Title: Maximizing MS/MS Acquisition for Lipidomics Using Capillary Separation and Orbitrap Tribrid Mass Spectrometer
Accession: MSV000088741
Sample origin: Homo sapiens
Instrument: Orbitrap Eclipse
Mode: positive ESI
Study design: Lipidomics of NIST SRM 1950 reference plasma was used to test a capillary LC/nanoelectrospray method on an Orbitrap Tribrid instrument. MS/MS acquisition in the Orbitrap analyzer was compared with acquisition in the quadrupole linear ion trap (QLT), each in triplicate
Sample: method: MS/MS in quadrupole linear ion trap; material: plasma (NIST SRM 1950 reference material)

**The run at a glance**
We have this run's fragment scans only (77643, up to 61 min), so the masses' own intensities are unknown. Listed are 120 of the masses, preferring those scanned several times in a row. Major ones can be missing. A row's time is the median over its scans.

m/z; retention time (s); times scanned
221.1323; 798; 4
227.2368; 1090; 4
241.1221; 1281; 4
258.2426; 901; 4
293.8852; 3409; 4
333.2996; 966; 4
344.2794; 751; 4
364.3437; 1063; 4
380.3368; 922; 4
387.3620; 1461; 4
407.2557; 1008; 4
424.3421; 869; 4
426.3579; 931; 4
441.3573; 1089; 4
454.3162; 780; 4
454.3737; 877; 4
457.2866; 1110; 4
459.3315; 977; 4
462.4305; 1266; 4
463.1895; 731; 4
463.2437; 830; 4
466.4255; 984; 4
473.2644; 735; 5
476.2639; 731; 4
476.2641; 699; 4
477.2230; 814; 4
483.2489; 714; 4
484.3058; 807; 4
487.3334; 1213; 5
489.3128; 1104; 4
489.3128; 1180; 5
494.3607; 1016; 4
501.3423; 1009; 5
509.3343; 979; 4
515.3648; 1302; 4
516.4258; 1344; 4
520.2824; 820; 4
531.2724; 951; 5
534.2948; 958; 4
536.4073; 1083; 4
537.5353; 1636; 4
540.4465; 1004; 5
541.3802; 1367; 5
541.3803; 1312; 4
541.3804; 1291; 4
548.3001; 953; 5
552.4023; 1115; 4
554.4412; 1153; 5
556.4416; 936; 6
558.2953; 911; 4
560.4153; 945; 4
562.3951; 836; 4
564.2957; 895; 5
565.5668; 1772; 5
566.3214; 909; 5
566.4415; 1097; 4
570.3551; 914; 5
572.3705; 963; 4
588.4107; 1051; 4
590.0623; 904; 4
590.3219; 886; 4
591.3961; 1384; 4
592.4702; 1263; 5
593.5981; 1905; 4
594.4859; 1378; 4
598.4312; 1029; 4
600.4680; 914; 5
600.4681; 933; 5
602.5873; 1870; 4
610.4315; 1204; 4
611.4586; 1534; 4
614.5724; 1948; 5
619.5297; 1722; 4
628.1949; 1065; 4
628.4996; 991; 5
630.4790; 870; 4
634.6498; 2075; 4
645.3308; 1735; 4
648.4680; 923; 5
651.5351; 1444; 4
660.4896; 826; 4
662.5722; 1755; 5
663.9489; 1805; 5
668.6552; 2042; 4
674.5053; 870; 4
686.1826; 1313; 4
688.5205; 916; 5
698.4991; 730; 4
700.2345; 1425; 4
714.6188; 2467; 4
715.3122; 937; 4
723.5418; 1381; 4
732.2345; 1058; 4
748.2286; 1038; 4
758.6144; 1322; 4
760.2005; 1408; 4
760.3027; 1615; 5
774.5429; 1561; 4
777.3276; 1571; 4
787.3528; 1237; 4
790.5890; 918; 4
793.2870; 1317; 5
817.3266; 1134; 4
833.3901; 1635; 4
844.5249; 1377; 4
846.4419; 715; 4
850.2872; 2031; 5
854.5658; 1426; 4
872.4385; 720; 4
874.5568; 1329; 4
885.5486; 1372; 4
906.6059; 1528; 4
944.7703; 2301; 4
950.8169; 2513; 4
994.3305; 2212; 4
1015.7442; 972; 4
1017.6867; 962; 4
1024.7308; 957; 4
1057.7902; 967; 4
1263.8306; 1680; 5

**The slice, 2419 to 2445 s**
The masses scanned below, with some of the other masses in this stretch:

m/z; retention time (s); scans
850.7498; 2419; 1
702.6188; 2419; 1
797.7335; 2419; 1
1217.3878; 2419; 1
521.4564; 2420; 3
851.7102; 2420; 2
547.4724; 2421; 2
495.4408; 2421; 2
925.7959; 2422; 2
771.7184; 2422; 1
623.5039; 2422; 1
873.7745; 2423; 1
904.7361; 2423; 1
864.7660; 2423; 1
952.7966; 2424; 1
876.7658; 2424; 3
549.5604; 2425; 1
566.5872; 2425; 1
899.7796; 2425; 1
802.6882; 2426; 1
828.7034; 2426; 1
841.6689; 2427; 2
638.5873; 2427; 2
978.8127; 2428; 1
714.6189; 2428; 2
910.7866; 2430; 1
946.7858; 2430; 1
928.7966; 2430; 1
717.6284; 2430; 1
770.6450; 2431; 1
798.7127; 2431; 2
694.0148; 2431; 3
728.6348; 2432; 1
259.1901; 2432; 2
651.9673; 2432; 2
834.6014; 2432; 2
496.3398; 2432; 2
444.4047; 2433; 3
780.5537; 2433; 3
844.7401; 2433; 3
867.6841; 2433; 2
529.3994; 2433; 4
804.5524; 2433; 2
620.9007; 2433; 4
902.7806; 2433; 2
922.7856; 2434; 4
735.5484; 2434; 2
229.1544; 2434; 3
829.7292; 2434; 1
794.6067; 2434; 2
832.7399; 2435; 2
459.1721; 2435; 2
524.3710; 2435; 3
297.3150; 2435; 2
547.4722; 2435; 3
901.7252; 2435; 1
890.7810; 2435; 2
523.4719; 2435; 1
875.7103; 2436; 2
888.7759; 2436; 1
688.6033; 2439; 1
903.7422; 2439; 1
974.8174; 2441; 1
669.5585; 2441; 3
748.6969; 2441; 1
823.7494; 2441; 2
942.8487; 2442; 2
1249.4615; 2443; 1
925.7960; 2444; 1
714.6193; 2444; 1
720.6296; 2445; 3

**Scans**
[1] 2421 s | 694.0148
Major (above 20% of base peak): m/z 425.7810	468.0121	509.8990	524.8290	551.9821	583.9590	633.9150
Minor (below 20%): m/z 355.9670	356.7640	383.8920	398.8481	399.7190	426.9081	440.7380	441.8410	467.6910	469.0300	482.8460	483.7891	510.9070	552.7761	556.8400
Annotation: Likely inorganic or metal-containing ion. Estimated probability 0.65.

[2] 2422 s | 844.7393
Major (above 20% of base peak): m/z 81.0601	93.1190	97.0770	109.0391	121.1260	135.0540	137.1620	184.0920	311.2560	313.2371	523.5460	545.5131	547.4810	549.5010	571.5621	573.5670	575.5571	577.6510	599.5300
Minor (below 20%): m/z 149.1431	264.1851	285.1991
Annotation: Composition C53H98NO6+; not identified further.

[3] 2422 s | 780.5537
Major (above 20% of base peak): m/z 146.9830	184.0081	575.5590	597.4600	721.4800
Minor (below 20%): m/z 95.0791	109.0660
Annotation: Ion formula probably C44H79NO8P+. This scan alone may not settle the call.

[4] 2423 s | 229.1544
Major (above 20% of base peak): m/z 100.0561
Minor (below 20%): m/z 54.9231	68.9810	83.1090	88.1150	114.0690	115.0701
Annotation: Ion formula probably C11H21N2O3+. This scan alone may not settle the call. Much of the strong signal is not assigned to this ion.

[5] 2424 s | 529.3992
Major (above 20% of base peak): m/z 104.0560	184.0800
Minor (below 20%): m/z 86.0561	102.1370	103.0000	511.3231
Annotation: Ion formula probably C32H53N2O4+. This scan alone may not settle the call. Much of the strong signal is not assigned to this ion.

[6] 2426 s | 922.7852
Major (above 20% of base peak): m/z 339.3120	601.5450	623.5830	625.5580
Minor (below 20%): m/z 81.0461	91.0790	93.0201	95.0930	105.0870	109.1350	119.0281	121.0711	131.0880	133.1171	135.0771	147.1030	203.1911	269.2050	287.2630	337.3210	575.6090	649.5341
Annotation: Ion formula probably C59H104NO6+.

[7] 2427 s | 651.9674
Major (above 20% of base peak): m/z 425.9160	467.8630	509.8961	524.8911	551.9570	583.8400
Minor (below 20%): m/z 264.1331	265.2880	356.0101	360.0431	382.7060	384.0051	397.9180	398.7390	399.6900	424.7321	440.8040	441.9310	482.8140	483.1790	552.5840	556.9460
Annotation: Likely inorganic or metal-containing ion. Estimated probability 0.65.

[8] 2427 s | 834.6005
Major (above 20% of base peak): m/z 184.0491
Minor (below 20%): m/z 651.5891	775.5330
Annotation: Ion formula probably C48H85NO8P+. This scan alone may not settle the call. Estimated probability 0.75.
Assigned peaks:
  651.5891 = C41H79O5+

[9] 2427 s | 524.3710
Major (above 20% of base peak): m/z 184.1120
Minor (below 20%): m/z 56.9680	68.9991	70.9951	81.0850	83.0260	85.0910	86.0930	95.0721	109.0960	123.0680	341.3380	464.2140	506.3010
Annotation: Ion formula probably C26H55NO7P+. Estimated probability 0.85.
Assigned peaks:
  184.1120 = C13H14N+

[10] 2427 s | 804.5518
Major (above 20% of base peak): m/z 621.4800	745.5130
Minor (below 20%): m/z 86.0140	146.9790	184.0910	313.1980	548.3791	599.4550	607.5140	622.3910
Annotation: Ion formula probably C44H80NNaO8P+. Estimated probability 0.66.
Assigned peaks:
  313.1980 = C15H30NaO5+

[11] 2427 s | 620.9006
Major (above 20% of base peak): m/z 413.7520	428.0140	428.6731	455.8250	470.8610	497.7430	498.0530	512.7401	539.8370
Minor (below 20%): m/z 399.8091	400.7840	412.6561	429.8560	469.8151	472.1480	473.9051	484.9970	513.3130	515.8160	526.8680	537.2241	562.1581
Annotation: Likely inorganic or metal-containing ion. Estimated probability 0.65.

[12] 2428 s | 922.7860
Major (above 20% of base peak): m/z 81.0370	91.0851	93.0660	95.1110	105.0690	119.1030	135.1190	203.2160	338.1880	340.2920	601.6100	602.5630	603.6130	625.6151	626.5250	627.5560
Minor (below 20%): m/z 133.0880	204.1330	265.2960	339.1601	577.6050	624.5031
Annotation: Composition C59H104NO6+; not identified further.

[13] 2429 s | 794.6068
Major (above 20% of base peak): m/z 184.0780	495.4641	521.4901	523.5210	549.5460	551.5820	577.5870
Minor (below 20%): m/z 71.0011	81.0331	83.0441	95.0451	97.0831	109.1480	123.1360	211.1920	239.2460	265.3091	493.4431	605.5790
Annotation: Probably PC O-38:5, C46H84NO7P, as [M+H]+. Estimated probability 0.74.
Assigned peaks:
  523.5210 = C38H67+
  521.4901 = C34H65O3+
  81.0331 = C5H5O+

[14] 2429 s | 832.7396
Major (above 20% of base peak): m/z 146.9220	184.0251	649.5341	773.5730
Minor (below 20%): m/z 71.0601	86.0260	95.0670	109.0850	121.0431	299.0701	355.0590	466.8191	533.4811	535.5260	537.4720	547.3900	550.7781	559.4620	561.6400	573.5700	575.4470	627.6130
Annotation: Ion formula probably C52H98NO6+.

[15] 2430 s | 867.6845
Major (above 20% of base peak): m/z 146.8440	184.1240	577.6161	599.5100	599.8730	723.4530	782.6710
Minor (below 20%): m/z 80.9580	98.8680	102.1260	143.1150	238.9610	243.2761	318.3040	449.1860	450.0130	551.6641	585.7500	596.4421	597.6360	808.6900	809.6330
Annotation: Ion formula probably C53H96KO6+. This ion alone may not settle the call. Much of the strong signal is not assigned to this ion.

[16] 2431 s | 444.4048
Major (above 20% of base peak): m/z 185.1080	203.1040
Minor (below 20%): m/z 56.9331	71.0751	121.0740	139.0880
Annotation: Ion formula probably C26H54NO4+. Much of the strong signal is not assigned to this ion.

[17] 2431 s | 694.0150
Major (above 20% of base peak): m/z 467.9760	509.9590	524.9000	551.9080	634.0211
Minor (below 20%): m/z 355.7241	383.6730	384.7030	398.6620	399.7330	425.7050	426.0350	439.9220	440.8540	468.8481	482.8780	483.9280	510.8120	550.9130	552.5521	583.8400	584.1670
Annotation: Likely inorganic or metal-containing ion. Estimated probability 0.65.

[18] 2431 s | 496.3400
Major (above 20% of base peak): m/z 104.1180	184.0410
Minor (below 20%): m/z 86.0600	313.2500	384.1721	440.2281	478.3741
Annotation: Composition C24H51NO7P+; not identified further. This scan alone may not settle the call.

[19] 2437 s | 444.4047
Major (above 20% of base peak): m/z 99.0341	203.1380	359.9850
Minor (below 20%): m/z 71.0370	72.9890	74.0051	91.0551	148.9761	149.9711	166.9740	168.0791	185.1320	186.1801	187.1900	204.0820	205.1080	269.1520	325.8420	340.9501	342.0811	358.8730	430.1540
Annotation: Ion formula probably C26H54NO4+. Much of the strong signal is not assigned to this ion.

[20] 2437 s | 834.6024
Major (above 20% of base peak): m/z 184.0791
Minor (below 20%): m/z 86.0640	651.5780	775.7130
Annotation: Ion formula probably C48H85NO8P+. Much of the strong signal is not assigned to this ion.

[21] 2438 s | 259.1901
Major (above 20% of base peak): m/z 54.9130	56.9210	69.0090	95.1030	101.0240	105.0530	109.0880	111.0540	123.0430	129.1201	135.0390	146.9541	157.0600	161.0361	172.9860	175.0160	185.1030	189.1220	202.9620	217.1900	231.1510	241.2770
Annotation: Unknown.

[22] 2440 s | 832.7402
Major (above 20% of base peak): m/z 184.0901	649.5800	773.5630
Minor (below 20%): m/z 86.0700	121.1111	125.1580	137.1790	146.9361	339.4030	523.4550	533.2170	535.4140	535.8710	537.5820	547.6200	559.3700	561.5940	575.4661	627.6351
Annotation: Ion formula probably C52H98NO6+. This scan alone may not settle the call.

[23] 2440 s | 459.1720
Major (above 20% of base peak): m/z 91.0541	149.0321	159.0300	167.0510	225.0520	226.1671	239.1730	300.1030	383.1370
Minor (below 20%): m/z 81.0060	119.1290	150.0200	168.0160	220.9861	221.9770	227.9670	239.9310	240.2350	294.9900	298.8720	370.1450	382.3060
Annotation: Unknown.

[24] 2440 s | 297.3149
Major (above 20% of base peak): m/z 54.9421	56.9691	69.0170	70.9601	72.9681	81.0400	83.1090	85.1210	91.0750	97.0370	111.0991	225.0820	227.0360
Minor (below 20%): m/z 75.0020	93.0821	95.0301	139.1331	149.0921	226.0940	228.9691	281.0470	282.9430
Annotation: No annotation.

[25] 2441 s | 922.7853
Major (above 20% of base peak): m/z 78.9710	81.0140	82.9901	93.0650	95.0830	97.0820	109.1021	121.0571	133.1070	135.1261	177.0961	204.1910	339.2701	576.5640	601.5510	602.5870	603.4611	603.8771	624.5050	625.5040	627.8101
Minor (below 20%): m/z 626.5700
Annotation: Composition C59H104NO6+; not identified further. Much of the strong signal is not assigned to this ion.

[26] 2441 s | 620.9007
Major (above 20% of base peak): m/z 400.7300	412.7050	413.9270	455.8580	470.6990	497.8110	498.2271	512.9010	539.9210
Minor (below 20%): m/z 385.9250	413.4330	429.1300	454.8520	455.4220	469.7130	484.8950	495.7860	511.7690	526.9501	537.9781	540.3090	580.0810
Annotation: Likely inorganic or metal-containing ion. Estimated probability 0.65.

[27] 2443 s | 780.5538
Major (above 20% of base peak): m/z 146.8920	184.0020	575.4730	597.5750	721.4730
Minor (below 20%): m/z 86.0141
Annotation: Probably PC 36:5, C44H79NO8P, as [M]+.

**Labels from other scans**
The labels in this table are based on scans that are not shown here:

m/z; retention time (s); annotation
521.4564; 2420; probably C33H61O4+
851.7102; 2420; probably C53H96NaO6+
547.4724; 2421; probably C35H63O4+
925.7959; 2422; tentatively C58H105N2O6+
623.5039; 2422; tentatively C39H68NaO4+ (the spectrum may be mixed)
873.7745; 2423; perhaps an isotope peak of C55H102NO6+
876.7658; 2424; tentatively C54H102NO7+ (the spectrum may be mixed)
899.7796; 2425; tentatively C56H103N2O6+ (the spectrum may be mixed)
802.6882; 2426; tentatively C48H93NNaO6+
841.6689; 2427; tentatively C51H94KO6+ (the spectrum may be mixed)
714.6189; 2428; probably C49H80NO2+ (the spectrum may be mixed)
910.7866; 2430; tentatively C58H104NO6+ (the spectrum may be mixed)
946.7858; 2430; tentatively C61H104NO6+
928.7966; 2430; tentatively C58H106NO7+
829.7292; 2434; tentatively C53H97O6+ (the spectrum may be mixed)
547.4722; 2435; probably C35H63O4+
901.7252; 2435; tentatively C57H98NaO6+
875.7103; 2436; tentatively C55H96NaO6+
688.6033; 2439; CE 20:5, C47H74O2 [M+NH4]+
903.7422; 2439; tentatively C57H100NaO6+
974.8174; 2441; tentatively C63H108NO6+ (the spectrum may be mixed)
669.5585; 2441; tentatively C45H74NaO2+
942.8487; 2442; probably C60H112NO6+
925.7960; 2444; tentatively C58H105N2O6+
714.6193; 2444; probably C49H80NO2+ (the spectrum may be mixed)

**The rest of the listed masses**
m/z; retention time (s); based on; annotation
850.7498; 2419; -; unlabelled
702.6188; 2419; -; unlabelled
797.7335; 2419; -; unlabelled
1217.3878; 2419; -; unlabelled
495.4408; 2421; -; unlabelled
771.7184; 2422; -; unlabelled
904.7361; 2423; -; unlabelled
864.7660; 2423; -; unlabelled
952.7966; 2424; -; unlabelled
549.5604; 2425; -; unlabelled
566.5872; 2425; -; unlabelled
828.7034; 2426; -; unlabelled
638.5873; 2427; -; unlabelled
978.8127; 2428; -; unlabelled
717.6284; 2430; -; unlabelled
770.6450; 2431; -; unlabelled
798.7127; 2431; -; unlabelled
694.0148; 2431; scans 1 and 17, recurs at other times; probably an inorganic or metal-containing ion (perhaps background, or a peak's tail)
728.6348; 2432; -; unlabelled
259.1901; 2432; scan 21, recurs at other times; unlabelled (perhaps background, or a peak's tail)
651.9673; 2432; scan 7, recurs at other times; probably an inorganic or metal-containing ion (perhaps background, or a peak's tail)
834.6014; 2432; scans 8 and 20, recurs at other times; tentatively C48H85NO8P+ (perhaps background, or a peak's tail)
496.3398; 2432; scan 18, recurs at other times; probably C24H51NO7P+ (perhaps background, or a peak's tail)
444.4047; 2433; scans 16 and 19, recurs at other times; tentatively C26H54NO4+ (the spectrum may be mixed) (perhaps background, or a peak's tail)
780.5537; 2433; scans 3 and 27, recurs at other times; likely PC 36:5, C44H79NO8P [M]+ (perhaps background, or a peak's tail)
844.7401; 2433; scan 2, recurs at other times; probably C53H98NO6+ (perhaps background, or a peak's tail)
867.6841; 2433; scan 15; tentatively C53H96KO6+ (the spectrum may be mixed)
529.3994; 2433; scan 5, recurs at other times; tentatively C32H53N2O4+ (the spectrum may be mixed) (perhaps background, or a peak's tail)
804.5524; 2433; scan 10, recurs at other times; tentatively C44H80NNaO8P+ (perhaps background, or a peak's tail)
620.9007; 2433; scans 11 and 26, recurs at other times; probably an inorganic or metal-containing ion (perhaps background, or a peak's tail)
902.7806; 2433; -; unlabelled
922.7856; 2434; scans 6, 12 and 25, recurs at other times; tentatively C59H104NO6+ (perhaps background, or a peak's tail)
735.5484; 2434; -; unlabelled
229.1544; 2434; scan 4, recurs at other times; tentatively C11H21N2O3+ (the spectrum may be mixed) (perhaps background, or a peak's tail)
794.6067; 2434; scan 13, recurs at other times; likely PC O-38:5, C46H84NO7P [M+H]+ (perhaps background, or a peak's tail)
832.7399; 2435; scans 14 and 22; tentatively C52H98NO6+
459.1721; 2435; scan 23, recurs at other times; unlabelled (perhaps background, or a peak's tail)
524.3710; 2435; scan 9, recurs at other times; tentatively C26H55NO7P+ (perhaps background, or a peak's tail)
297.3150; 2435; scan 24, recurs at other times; unlabelled (perhaps background, or a peak's tail)
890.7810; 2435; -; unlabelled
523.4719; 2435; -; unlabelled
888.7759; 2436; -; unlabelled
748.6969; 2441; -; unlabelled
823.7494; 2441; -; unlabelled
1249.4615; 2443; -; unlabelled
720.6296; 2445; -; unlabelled